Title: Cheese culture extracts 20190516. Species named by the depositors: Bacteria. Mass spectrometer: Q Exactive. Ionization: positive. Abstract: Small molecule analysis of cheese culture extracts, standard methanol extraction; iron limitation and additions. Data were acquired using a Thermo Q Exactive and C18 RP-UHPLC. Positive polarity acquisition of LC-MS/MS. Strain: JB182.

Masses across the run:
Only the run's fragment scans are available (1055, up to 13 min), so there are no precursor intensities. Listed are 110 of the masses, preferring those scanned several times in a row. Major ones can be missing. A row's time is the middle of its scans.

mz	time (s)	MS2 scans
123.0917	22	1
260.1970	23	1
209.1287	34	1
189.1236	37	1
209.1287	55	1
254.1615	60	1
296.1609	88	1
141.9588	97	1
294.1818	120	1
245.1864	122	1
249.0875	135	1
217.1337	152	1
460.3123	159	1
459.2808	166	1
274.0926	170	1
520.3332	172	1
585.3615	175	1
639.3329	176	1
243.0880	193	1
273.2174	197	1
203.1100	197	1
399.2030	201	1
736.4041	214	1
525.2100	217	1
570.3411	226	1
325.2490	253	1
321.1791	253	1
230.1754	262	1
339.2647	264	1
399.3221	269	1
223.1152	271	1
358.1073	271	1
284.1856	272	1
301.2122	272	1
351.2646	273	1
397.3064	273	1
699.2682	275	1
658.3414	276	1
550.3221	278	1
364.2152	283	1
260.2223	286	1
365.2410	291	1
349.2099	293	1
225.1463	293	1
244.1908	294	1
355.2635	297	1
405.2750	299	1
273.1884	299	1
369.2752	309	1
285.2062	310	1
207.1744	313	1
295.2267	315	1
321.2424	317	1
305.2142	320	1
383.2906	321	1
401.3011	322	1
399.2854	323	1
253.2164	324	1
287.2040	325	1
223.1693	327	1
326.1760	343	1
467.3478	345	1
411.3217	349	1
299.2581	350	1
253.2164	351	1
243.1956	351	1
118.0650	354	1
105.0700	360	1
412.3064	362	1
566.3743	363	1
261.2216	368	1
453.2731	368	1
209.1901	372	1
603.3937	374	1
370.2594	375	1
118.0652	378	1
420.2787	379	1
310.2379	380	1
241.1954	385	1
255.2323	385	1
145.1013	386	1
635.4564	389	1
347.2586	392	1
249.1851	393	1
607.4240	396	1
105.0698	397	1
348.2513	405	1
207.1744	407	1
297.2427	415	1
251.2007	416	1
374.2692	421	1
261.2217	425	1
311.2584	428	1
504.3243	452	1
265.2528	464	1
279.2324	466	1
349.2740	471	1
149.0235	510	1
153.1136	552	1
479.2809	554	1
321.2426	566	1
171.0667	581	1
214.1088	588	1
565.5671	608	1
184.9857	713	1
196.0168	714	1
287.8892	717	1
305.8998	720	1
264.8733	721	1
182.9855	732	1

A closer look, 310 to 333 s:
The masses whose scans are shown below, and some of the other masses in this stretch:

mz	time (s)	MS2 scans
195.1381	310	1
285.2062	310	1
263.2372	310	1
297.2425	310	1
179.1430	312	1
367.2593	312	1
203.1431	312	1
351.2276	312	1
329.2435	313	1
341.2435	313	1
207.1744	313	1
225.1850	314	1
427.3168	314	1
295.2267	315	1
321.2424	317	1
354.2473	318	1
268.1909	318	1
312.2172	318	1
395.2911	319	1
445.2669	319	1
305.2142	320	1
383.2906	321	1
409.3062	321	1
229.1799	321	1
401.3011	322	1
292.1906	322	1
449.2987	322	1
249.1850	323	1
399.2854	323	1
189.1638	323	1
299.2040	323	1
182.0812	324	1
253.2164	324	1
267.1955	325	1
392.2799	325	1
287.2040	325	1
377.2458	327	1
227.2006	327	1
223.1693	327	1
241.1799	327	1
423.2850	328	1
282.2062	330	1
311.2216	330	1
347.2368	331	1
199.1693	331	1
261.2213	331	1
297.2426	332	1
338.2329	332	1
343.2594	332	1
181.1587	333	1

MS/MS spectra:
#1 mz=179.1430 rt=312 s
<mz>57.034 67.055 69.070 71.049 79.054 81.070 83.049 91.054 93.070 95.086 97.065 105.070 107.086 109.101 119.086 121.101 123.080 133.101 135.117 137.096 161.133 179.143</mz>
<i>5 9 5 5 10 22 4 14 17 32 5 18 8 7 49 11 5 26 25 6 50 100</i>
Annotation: Level 3: related to the [M+H-2H2O]+ ion of 12-Hydroxy lauric acid, O=C(O)CCCCCCCCCCCO, with -H2 (-2.0157 Da). Ion formula C12H19O+. The link is tentative.
Peaks: m/z 179.143 precursor; m/z 161.133 C12H17+ (H2O lost); m/z 137.096 C9H13O+ (C3H6 lost); m/z 135.117 C10H15+ (C2H4O lost); m/z 133.101 C10H13+ (C2H6O lost); m/z 123.080 C8H11O+ (C4H8 lost); m/z 121.101 C9H13+ (C3H6O lost); m/z 119.086 C9H11+ (C3H8O lost); m/z 109.101 C8H13+ (C4H6O lost); m/z 107.086 C8H11+ (C4H8O lost); m/z 105.070 C8H9+ (C4H10O lost); m/z 97.065 C6H9O+ (C6H10 lost); m/z 95.086 C7H11+ (C5H8O lost); m/z 93.070 C7H9+ (C5H10O lost); m/z 91.054 C7H7+ (C5H12O lost); m/z 83.049 C5H7O+ (C7H12 lost); m/z 81.070 C6H9+ (C6H10O lost); m/z 79.054 C6H7+; m/z 71.049 C4H7O+; m/z 69.070 C5H9+; m/z 67.055 C5H7+; m/z 57.034 C3H5O+

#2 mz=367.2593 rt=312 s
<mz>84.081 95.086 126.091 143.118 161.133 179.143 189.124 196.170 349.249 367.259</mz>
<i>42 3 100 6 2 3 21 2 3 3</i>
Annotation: C20H35N2O4+; most likely C20H34N2O4 as [M+H]+. No structure assigned.
Peaks: m/z 367.259 precursor; m/z 189.124 C8H17N2O3+; m/z 143.118 C7H15N2O+; m/z 126.091 C7H12NO+; m/z 84.081 C5H10N+

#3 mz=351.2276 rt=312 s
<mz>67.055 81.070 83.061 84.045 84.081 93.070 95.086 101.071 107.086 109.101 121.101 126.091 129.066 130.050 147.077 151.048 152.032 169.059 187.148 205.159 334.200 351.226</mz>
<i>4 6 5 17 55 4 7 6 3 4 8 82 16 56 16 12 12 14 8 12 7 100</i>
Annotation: [M+Na]+ of C17H32N2O4; a weak lead is 5-amino-2-(dodecanoylamino)-5-oxopentanoic acid, CCCCCCCCCCCC(=O)NC(CCC(N)=O)C(=O)O or something close to it.
Peaks: m/z 351.226 precursor; m/z 334.200 C17H29NNaO4+ (NH3 lost); m/z 205.159 C14H21O+; m/z 187.148 C14H19+; m/z 169.059 C5H10N2NaO3+; m/z 152.032 C5H7NNaO3+; m/z 151.048 C5H8N2NaO2+; m/z 147.077 C5H11N2O3+; m/z 130.050 C5H8NO3+; m/z 129.066 C5H9N2O2+; m/z 126.091 C7H12NO+; m/z 121.101 C9H13+; m/z 109.101 C8H13+; m/z 107.086 C8H11+; m/z 101.071 C4H9N2O+; m/z 95.086 C7H11+; m/z 93.070 C7H9+; m/z 84.081 C5H10N+; m/z 84.045 C4H6NO+; m/z 83.061 C4H7N2+; m/z 81.070 C6H9+; m/z 67.055 C5H7+

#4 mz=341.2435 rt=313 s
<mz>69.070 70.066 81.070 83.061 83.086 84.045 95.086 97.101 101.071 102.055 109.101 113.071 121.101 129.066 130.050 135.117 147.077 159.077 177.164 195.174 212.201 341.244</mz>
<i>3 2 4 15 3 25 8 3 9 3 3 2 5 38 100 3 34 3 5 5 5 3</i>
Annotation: C18H33N2O4+; most likely C18H32N2O4 as [M+H]+. No structure assigned.
Peaks: m/z 341.244 precursor; m/z 212.201 C13H26NO+; m/z 195.174 C13H23O+; m/z 177.164 C13H21+; m/z 147.077 C5H11N2O3+; m/z 130.050 C5H8NO3+; m/z 129.066 C5H9N2O2+; m/z 121.101 C9H13+; m/z 101.071 C4H9N2O+; m/z 95.086 C7H11+; m/z 84.045 C4H6NO+; m/z 83.061 C4H7N2+

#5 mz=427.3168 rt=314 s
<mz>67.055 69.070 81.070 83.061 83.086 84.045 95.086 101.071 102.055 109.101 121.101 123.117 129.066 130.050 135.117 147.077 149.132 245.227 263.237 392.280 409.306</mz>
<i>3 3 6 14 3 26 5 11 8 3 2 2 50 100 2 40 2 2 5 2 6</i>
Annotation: C23H43N2O5+; most likely C23H42N2O5 as [M+H]+. No structure assigned. Likely class: Carboxylic acids and derivatives.
Peaks: m/z 409.306 C23H41N2O4+ (H2O lost); m/z 263.237 C18H31O+; m/z 147.077 C5H11N2O3+; m/z 130.050 C5H8NO3+; m/z 129.066 C5H9N2O2+; m/z 102.055 C4H8NO2+; m/z 101.071 C4H9N2O+; m/z 95.086 C7H11+; m/z 84.045 C4H6NO+; m/z 83.061 C4H7N2+; m/z 81.070 C6H9+

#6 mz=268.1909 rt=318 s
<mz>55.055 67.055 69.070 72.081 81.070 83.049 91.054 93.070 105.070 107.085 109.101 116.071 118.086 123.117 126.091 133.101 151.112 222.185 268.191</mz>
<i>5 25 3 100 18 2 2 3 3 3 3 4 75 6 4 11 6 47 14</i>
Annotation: C15H26NO3+; most likely C15H25NO3 as [M+H]+. No structure assigned. Likely class: Carboxylic acids and derivatives.
Peaks: m/z 268.191 precursor; m/z 222.185 C14H24NO+ (CH2O2 lost); m/z 151.112 C10H15O+; m/z 133.101 C10H13+; m/z 126.091 C7H12NO+; m/z 123.117 C9H15+; m/z 118.086 C5H12NO2+; m/z 116.071 C5H10NO2+; m/z 81.070 C6H9+; m/z 72.081 C4H10N+; m/z 67.055 C5H7+; m/z 55.055 C4H7+

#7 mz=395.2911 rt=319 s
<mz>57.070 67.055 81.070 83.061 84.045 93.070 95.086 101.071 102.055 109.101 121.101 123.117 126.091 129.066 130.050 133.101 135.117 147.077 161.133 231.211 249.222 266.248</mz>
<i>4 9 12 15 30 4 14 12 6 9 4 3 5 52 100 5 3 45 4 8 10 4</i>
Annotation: C22H39N2O4+; most likely C22H38N2O4 as [M+H]+. No structure assigned. Likely class: Carboxylic acids and derivatives.
Peaks: m/z 249.222 C17H29O+; m/z 231.211 C17H27+; m/z 147.077 C5H11N2O3+; m/z 133.101 C10H13+; m/z 130.050 C5H8NO3+; m/z 129.066 C5H9N2O2+; m/z 126.091 C7H12NO+; m/z 109.101 C8H13+; m/z 102.055 C4H8NO2+; m/z 101.071 C4H9N2O+; m/z 95.086 C7H11+; m/z 84.045 C4H6NO+; m/z 83.061 C4H7N2+; m/z 81.070 C6H9+; m/z 67.055 C5H7+

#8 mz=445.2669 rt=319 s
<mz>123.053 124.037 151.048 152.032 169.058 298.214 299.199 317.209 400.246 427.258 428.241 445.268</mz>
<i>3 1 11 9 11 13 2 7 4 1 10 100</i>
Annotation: Tentative composition C23H38N2NaO5+. Likely class: Carboxylic acids and derivatives.
Peaks: m/z 445.268 precursor; m/z 428.241 C23H35NNaO5+ (NH3 lost); m/z 427.258 C23H36N2NaO4+ (H2O lost); m/z 400.246 C22H35NNaO4+ (CH3NO lost); m/z 317.209 C18H30NaO3+; m/z 299.199 C18H28NaO2+; m/z 298.214 C18H29NNaO+; m/z 169.058 C5H10N2NaO3+; m/z 152.032 C5H7NNaO3+; m/z 151.048 C5H8N2NaO2+; m/z 124.037 C4H7NNaO2+; m/z 123.053 C4H8N2NaO+

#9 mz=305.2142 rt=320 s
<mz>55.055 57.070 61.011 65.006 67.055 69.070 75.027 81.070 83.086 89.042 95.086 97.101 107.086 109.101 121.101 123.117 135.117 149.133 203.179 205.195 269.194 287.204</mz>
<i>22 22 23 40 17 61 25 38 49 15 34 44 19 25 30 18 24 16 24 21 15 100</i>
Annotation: C16H33O3S+; most likely C16H32O3S as [M+H]+. No structure assigned.
Peaks: m/z 287.204 C16H31O2S+ (H2O lost); m/z 269.194 C16H29OS+ (2 H2O lost); m/z 205.195 C15H25+; m/z 203.179 C15H23+; m/z 149.133 C11H17+; m/z 135.117 C10H15+; m/z 123.117 C9H15+; m/z 121.101 C9H13+; m/z 109.101 C8H13+; m/z 107.086 C8H11+; m/z 97.101 C7H13+; m/z 95.086 C7H11+; m/z 89.042 C4H9S+; m/z 83.086 C6H11+; m/z 81.070 C6H9+; m/z 75.027 C3H7S+; m/z 69.070 C5H9+; m/z 67.055 C5H7+; m/z 65.006 CH5OS+; m/z 61.011 C2H5S+; m/z 57.070 C4H9+; m/z 55.055 C4H7+

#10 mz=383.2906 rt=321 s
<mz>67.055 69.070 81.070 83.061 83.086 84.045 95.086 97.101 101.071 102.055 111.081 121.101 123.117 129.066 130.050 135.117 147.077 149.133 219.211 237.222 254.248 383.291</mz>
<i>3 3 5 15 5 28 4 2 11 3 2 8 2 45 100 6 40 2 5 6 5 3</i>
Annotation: Composition C21H39N2O4+; not identified further. Likely class: Carboxylic acids and derivatives.
Peaks: m/z 383.291 precursor; m/z 254.248 C16H32NO+; m/z 237.222 C16H29O+; m/z 219.211 C16H27+; m/z 147.077 C5H11N2O3+; m/z 135.117 C10H15+; m/z 130.050 C5H8NO3+; m/z 129.066 C5H9N2O2+; m/z 121.101 C9H13+; m/z 101.071 C4H9N2O+; m/z 84.045 C4H6NO+; m/z 83.086 C6H11+; m/z 83.061 C4H7N2+; m/z 81.070 C6H9+

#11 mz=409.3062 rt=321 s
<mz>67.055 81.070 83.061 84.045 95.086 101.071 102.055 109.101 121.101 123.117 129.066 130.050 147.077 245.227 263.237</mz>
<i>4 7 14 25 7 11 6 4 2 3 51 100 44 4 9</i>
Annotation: C23H41N2O4+; most likely C23H40N2O4 as [M+H]+. No structure assigned. Likely class: Carboxylic acids and derivatives.
Peaks: m/z 263.237 C18H31O+; m/z 147.077 C5H11N2O3+; m/z 130.050 C5H8NO3+; m/z 129.066 C5H9N2O2+; m/z 109.101 C8H13+; m/z 102.055 C4H8NO2+; m/z 101.071 C4H9N2O+; m/z 95.086 C7H11+; m/z 84.045 C4H6NO+; m/z 83.061 C4H7N2+; m/z 81.070 C6H9+; m/z 67.055 C5H7+

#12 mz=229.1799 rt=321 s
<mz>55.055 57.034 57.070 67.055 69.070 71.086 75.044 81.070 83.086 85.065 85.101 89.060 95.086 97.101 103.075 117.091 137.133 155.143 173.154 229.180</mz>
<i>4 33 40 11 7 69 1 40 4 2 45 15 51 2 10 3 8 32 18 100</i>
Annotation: [M+H-H2O]+ of MG 10:0, C13H26O4.
Peaks: m/z 229.180 precursor; m/z 173.154 C10H21O2+ (C3H4O lost); m/z 155.143 C10H19O+ (C3H6O2 lost); m/z 137.133 C10H17+ (C3H8O3 lost); m/z 117.091 C6H13O2+; m/z 103.075 C5H11O2+; m/z 95.086 C7H11+; m/z 85.101 C6H13+; m/z 83.086 C6H11+; m/z 81.070 C6H9+; m/z 71.086 C5H11+; m/z 69.070 C5H9+; m/z 67.055 C5H7+; m/z 57.070 C4H9+; m/z 57.034 C3H5O+; m/z 55.055 C4H7+

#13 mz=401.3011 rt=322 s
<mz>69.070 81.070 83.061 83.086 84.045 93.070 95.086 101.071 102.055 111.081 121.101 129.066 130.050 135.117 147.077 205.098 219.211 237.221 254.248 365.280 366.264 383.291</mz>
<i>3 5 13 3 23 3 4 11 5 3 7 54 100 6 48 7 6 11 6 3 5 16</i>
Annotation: C21H41N2O5+; most likely C21H40N2O5 as [M+H]+. No structure assigned. Likely class: Carboxylic acids and derivatives.
Peaks: m/z 383.291 C21H39N2O4+ (H2O lost); m/z 366.264 C21H36NO4+ (H2O + NH3 lost); m/z 254.248 C16H32NO+; m/z 237.221 C16H29O+; m/z 219.211 C16H27+; m/z 205.098 C11H13N2O2+; m/z 147.077 C5H11N2O3+; m/z 135.117 C10H15+; m/z 130.050 C5H8NO3+; m/z 129.066 C5H9N2O2+; m/z 121.101 C9H13+; m/z 102.055 C4H8NO2+; m/z 101.071 C4H9N2O+; m/z 84.045 C4H6NO+; m/z 83.061 C4H7N2+; m/z 81.070 C6H9+
Chance of each structure for C21H40N2O5 [M+H]+: CCCCCCCCC(O)CCCCCCC(=O)NC(CCC(N)=O)C(=O)O (in silico), p=9%; 3-hydroxyhexadecanoyl glutamine, CCCCCCCCCCCCCC(O)CC(=O)NC(CCC(N)=O)C(=O)O (in silico), p=7%; NC(=O)CCC(NC(=O)CCCCCCCCCCCCCCCO)C(=O)O (in silico), p=5%; something else, p=79%

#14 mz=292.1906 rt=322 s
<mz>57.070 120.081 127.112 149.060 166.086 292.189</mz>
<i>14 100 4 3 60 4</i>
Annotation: C17H25NO3, seen as [M+H]+. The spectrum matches Phe-C8:0, CCCCCCCC(=O)NC(Cc1ccccc1)C(=O)O (MSI level 2).
Peaks: m/z 292.189 precursor; m/z 166.086 C9H12NO2+ (piece *NC(Cc1ccccc1)C(=O)O); m/z 149.060 C9H9O2+ (piece *C(Cc1ccccc1)C(=O)O); m/z 127.112 C8H15O+ (piece *C(=O)CCCCCCC); m/z 120.081 C8H10N+ phenylalanine immonium; m/z 57.070 C4H9+ (piece *CCCC)

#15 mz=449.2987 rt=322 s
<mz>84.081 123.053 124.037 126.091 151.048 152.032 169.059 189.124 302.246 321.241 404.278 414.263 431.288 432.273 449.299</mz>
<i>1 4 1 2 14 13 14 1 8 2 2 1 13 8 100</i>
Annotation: C23H42N2NaO5+; most likely C23H42N2O5 as [M+Na]+. No structure assigned. Likely class: Carboxylic acids and derivatives.
Peaks: m/z 449.299 precursor; m/z 432.273 C23H39NNaO5+ (NH3 lost); m/z 431.288 C23H40N2NaO4+ (H2O lost); m/z 404.278 C22H39NNaO4+ (CH3NO lost); m/z 321.241 C18H34NaO3+; m/z 302.246 C18H33NNaO+; m/z 189.124 C8H17N2O3+; m/z 169.059 C5H10N2NaO3+; m/z 152.032 C5H7NNaO3+; m/z 151.048 C5H8N2NaO2+; m/z 126.091 C7H12NO+; m/z 124.037 C4H7NNaO2+; m/z 123.053 C4H8N2NaO+; m/z 84.081 C5H10N+
Chance of each structure for C23H42N2O5 [M+Na]+: CCCCCCCCCC(=O)CCCCCCCC(=O)NC(CCC(N)=O)C(=O)O (in silico), p=4%; CCCCCCCC(=O)CCCCCCCCCC(=O)NC(CCC(N)=O)C(=O)O (in silico), p=3%; CCCCCCCCC(=O)CCCCCCCCC(=O)NC(CCC(N)=O)C(=O)O (in silico), p=3%; something else, p=90%

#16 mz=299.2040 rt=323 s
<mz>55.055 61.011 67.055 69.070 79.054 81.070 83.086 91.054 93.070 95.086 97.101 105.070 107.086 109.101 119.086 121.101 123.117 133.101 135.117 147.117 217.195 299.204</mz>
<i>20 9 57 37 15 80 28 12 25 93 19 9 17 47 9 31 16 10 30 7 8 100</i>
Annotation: Tentative formulas, best first: C17H31O2S+ 0.56. Under C17H31O2S+: fragment formulas: 217.195 C16H25+, 147.117 C11H15+, 135.117 C10H15+, 133.101 C10H13+, 123.117 C9H15+, 121.101 C9H13+, 119.086 C9H11+, 109.101 C8H13+, 107.086 C8H11+, 105.070 C8H9+, 97.101 C7H13+, 95.086 C7H11+, 93.070 C7H9+, 91.054 C7H7+, 83.086 C6H11+, 81.070 C6H9+, 79.054 C6H7+, 69.070 C5H9+, 67.055 C5H7+, 61.011 C2H5S+, 55.055 C4H7+. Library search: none.

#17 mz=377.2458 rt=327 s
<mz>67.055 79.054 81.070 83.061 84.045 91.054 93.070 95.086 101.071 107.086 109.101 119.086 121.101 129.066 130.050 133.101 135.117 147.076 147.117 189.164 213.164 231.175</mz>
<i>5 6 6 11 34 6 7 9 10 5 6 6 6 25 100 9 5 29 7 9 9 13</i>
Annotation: C21H33N2O4+; most likely C21H32N2O4 as [M+H]+. No structure assigned. Likely class: Carboxylic acids and derivatives.
Peaks: m/z 231.175 C16H23O+; m/z 213.164 C16H21+; m/z 189.164 C14H21+; m/z 147.117 C11H15+; m/z 147.076 C5H11N2O3+; m/z 135.117 C10H15+; m/z 133.101 C10H13+; m/z 130.050 C5H8NO3+; m/z 129.066 C5H9N2O2+; m/z 121.101 C9H13+; m/z 119.086 C9H11+; m/z 109.101 C8H13+; m/z 107.086 C8H11+; m/z 101.071 C4H9N2O+; m/z 95.086 C7H11+; m/z 93.070 C7H9+; m/z 91.054 C7H7+; m/z 84.045 C4H6NO+; m/z 83.061 C4H7N2+; m/z 81.070 C6H9+; m/z 79.054 C6H7+; m/z 67.055 C5H7+

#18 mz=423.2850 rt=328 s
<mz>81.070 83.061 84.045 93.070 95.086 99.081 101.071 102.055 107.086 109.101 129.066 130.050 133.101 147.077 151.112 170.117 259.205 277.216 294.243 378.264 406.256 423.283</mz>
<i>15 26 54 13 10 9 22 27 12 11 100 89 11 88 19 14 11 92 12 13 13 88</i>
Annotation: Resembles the [M+H]+ spectrum of FA 18:2 amide of glutamine (m/z 409.3061); the precursor differs by +O -H2. Likely C23H38N2O5, observed as [M+H]+. Most simply CH2 oxidized to a carbonyl, position undetermined. Treat the relationship as a lead only.
Peaks: m/z 423.283 precursor; m/z 294.243 C18H32NO2+; m/z 277.216 C18H29O2+; m/z 259.205 C18H27O+; m/z 147.077 C5H11N2O3+; m/z 133.101 C10H13+; m/z 130.050 C5H8NO3+; m/z 129.066 C5H9N2O2+; m/z 109.101 C8H13+; m/z 107.086 C8H11+; m/z 102.055 C4H8NO2+; m/z 101.071 C4H9N2O+; m/z 99.081 C6H11O+; m/z 95.086 C7H11+; m/z 93.070 C7H9+; m/z 84.045 C4H6NO+; m/z 83.061 C4H7N2+; m/z 81.070 C6H9+

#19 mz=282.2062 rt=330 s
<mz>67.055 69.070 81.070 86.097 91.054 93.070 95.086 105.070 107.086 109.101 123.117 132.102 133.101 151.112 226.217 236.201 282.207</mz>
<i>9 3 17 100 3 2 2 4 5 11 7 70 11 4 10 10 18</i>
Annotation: C16H28NO3+; most likely C16H27NO3 as [M+H]+. No structure assigned. Likely class: Carboxylic acids and derivatives.
Peaks: m/z 282.207 precursor; m/z 236.201 C15H26NO+ (CH2O2 lost); m/z 226.217 C14H28NO+ (C2O2 lost); m/z 151.112 C10H15O+; m/z 133.101 C10H13+; m/z 132.102 C6H14NO2+; m/z 123.117 C9H15+; m/z 109.101 C8H13+; m/z 107.086 C8H11+; m/z 86.097 C5H12N+; m/z 81.070 C6H9+; m/z 67.055 C5H7+

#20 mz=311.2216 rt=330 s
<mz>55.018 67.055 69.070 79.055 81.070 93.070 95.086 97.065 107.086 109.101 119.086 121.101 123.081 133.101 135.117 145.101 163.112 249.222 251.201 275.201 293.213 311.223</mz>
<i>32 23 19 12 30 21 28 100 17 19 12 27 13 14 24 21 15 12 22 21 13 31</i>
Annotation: Composition C18H31O4+; not identified further. Likely class: Fatty Acyls.
Peaks: m/z 311.223 precursor; m/z 275.201 C18H27O2+ (2 H2O lost); m/z 251.201 C16H27O2+ (C2H4O2 lost); m/z 249.222 C17H29O+ (CH2O3 lost); m/z 163.112 C11H15O+; m/z 145.101 C11H13+; m/z 135.117 C10H15+; m/z 133.101 C10H13+; m/z 123.081 C8H11O+; m/z 121.101 C9H13+; m/z 119.086 C9H11+; m/z 109.101 C8H13+; m/z 107.086 C8H11+; m/z 97.065 C6H9O+; m/z 95.086 C7H11+; m/z 93.070 C7H9+; m/z 81.070 C6H9+; m/z 79.055 C6H7+; m/z 69.070 C5H9+; m/z 67.055 C5H7+; m/z 55.018 C3H3O+

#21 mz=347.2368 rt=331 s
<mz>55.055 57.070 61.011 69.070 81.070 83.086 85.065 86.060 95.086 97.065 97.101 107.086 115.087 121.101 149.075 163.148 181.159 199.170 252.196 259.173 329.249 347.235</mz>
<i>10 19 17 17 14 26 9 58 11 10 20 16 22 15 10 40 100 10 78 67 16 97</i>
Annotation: Low-mass fragments fit 163.148 C12H19+, 121.101 C9H13+, 115.087 C5H11N2O+, 107.086 C8H11+, 97.101 C7H13+, 97.065 C6H9O+, 95.086 C7H11+, 86.060 C4H8NO+, 85.065 C5H9O+, 83.086 C6H11+, 81.070 C6H9+, 69.070 C5H9+, 57.070 C4H9+, 55.055 C4H7+. Tentative formulas, best first: C17H35N2O3S+ 0.14. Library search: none.

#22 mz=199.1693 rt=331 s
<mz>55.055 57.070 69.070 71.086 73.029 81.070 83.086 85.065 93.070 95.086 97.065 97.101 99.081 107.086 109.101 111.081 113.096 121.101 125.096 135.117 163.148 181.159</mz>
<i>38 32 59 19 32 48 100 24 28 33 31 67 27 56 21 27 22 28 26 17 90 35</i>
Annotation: Composition C12H23O2+; not identified further. Likely class: Lactones.
Peaks: m/z 181.159 C12H21O+ (H2O lost); m/z 163.148 C12H19+ (2 H2O lost); m/z 135.117 C10H15+; m/z 125.096 C8H13O+ (C4H10O lost); m/z 121.101 C9H13+; m/z 113.096 C7H13O+ (C5H10O lost); m/z 111.081 C7H11O+ (C5H12O lost); m/z 109.101 C8H13+ (C4H10O2 lost); m/z 107.086 C8H11+; m/z 99.081 C6H11O+; m/z 97.101 C7H13+; m/z 97.065 C6H9O+; m/z 95.086 C7H11+; m/z 93.070 C7H9+; m/z 85.065 C5H9O+; m/z 83.086 C6H11+; m/z 81.070 C6H9+; m/z 73.029 C3H5O2+; m/z 71.086 C5H11+; m/z 69.070 C5H9+; m/z 57.070 C4H9+; m/z 55.055 C4H7+

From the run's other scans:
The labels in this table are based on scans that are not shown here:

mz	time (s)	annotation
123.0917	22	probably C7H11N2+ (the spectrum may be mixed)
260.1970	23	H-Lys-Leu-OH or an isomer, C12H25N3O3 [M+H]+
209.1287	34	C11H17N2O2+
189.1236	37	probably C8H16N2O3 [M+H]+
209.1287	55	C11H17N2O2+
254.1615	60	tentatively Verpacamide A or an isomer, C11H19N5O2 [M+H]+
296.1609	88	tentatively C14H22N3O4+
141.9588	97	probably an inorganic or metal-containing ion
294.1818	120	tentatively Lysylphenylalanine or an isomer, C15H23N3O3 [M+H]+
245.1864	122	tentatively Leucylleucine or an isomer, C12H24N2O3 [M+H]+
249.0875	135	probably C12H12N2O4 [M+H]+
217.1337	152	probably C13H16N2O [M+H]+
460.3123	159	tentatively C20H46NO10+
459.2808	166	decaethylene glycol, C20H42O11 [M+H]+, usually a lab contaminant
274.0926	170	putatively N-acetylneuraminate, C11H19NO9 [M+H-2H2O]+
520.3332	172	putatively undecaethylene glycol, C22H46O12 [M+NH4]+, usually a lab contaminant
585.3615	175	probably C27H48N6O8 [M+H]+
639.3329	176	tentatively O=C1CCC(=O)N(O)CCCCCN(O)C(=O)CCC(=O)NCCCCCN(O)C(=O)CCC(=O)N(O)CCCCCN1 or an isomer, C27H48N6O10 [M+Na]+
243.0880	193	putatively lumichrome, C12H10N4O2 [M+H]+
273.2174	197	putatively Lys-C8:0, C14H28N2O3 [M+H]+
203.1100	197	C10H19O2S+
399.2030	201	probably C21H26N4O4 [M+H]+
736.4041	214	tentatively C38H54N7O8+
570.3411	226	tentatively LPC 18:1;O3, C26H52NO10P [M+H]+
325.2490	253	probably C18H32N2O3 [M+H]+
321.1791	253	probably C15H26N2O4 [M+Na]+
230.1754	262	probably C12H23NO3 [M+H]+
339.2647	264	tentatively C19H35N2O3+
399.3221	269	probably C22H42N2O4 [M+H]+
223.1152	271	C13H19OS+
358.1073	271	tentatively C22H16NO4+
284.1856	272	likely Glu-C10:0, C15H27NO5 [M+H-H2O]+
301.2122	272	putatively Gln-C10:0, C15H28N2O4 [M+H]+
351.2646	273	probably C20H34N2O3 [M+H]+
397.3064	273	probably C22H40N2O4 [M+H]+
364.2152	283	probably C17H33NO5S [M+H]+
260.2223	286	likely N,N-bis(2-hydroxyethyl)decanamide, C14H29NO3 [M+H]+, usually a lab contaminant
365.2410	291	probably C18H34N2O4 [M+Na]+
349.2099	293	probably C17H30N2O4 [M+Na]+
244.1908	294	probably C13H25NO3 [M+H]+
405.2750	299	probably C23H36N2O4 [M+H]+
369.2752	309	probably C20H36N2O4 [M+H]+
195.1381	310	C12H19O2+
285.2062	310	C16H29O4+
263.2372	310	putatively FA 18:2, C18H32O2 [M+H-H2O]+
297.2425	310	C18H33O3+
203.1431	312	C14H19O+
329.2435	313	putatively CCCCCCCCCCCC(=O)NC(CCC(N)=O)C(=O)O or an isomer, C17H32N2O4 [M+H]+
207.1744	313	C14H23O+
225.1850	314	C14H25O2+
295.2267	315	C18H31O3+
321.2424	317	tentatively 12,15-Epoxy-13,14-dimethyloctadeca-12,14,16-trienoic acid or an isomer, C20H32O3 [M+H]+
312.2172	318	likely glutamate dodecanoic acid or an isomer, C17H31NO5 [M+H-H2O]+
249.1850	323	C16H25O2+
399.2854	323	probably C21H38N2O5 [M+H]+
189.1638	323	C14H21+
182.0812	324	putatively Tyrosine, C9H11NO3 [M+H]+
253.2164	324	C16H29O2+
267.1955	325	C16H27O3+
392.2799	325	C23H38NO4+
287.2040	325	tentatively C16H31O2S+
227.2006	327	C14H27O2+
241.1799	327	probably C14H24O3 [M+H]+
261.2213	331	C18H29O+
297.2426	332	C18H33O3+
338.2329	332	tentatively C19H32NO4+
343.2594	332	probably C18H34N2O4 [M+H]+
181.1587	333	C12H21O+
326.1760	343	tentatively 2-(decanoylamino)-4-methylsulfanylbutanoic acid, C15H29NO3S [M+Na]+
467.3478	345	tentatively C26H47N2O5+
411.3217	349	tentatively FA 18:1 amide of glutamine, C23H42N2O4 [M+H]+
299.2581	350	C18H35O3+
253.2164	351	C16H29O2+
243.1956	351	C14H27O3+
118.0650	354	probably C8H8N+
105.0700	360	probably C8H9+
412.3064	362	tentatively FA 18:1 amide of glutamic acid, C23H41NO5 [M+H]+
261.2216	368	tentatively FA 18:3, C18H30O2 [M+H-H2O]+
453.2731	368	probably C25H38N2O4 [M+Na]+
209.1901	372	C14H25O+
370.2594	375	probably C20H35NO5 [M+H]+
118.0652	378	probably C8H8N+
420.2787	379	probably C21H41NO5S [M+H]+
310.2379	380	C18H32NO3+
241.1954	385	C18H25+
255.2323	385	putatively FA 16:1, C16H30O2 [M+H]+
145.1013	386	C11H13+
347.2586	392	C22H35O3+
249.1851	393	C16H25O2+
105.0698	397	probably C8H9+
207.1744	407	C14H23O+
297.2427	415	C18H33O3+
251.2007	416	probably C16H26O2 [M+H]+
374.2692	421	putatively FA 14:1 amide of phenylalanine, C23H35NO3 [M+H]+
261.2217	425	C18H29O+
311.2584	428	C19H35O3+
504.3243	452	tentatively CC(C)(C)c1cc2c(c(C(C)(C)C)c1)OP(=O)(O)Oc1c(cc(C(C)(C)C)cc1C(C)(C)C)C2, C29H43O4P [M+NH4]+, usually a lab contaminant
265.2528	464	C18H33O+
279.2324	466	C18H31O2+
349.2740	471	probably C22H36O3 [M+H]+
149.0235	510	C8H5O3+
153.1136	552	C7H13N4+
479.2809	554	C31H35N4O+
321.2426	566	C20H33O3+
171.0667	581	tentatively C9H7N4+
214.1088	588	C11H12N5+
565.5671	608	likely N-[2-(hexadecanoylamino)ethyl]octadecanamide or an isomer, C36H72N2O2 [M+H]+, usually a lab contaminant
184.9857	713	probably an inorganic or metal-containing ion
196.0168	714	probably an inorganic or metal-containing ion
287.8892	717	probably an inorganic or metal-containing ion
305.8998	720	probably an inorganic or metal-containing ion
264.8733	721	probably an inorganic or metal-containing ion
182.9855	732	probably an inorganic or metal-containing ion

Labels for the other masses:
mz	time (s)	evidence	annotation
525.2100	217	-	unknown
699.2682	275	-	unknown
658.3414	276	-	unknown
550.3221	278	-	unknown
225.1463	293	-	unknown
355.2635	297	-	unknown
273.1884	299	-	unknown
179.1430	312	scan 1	C12H19O+
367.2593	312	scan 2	probably C20H34N2O4 [M+H]+
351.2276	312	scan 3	tentatively 5-amino-2-(dodecanoylamino)-5-oxopentanoic acid or an isomer, C17H32N2O4 [M+Na]+
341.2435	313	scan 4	probably C18H32N2O4 [M+H]+
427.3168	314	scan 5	probably C23H42N2O5 [M+H]+
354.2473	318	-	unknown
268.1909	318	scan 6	probably C15H25NO3 [M+H]+
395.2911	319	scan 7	probably C22H38N2O4 [M+H]+
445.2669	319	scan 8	tentatively C23H38N2NaO5+
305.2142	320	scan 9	probably C16H32O3S [M+H]+
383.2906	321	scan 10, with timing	probably [M+H-H2O]+ of the molecule that gives 401.3011 (C21H40N2O5)
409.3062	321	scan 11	probably C23H40N2O4 [M+H]+
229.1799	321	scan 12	MG 10:0, C13H26O4 [M+H-H2O]+
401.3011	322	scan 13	probably C21H40N2O5 [M+H]+
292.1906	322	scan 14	putatively Phe-C8:0, C17H25NO3 [M+H]+
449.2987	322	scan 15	probably C23H42N2O5 [M+Na]+
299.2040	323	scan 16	unknown
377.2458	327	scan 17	probably C21H32N2O4 [M+H]+
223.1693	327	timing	probably [M+H-H2O]+ of the molecule that gives 241.1799 (C14H24O3)
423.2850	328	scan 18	probably C23H38N2O5 [M+H]+
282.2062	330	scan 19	probably C16H27NO3 [M+H]+
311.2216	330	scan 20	C18H31O4+
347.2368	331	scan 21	unknown
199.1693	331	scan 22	C12H23O2+
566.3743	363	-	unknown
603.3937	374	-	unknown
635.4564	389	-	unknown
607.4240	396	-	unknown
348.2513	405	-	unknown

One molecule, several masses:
- At 322 s, 2 masses probably come from one molecule, C21H40N2O5: 401.3011 [M+H]+ and 383.2906 [M+H-H2O]+.
- At 327 s, 2 masses probably come from one molecule, C14H24O3: 241.1799 [M+H]+ and 223.1693 [M+H-H2O]+.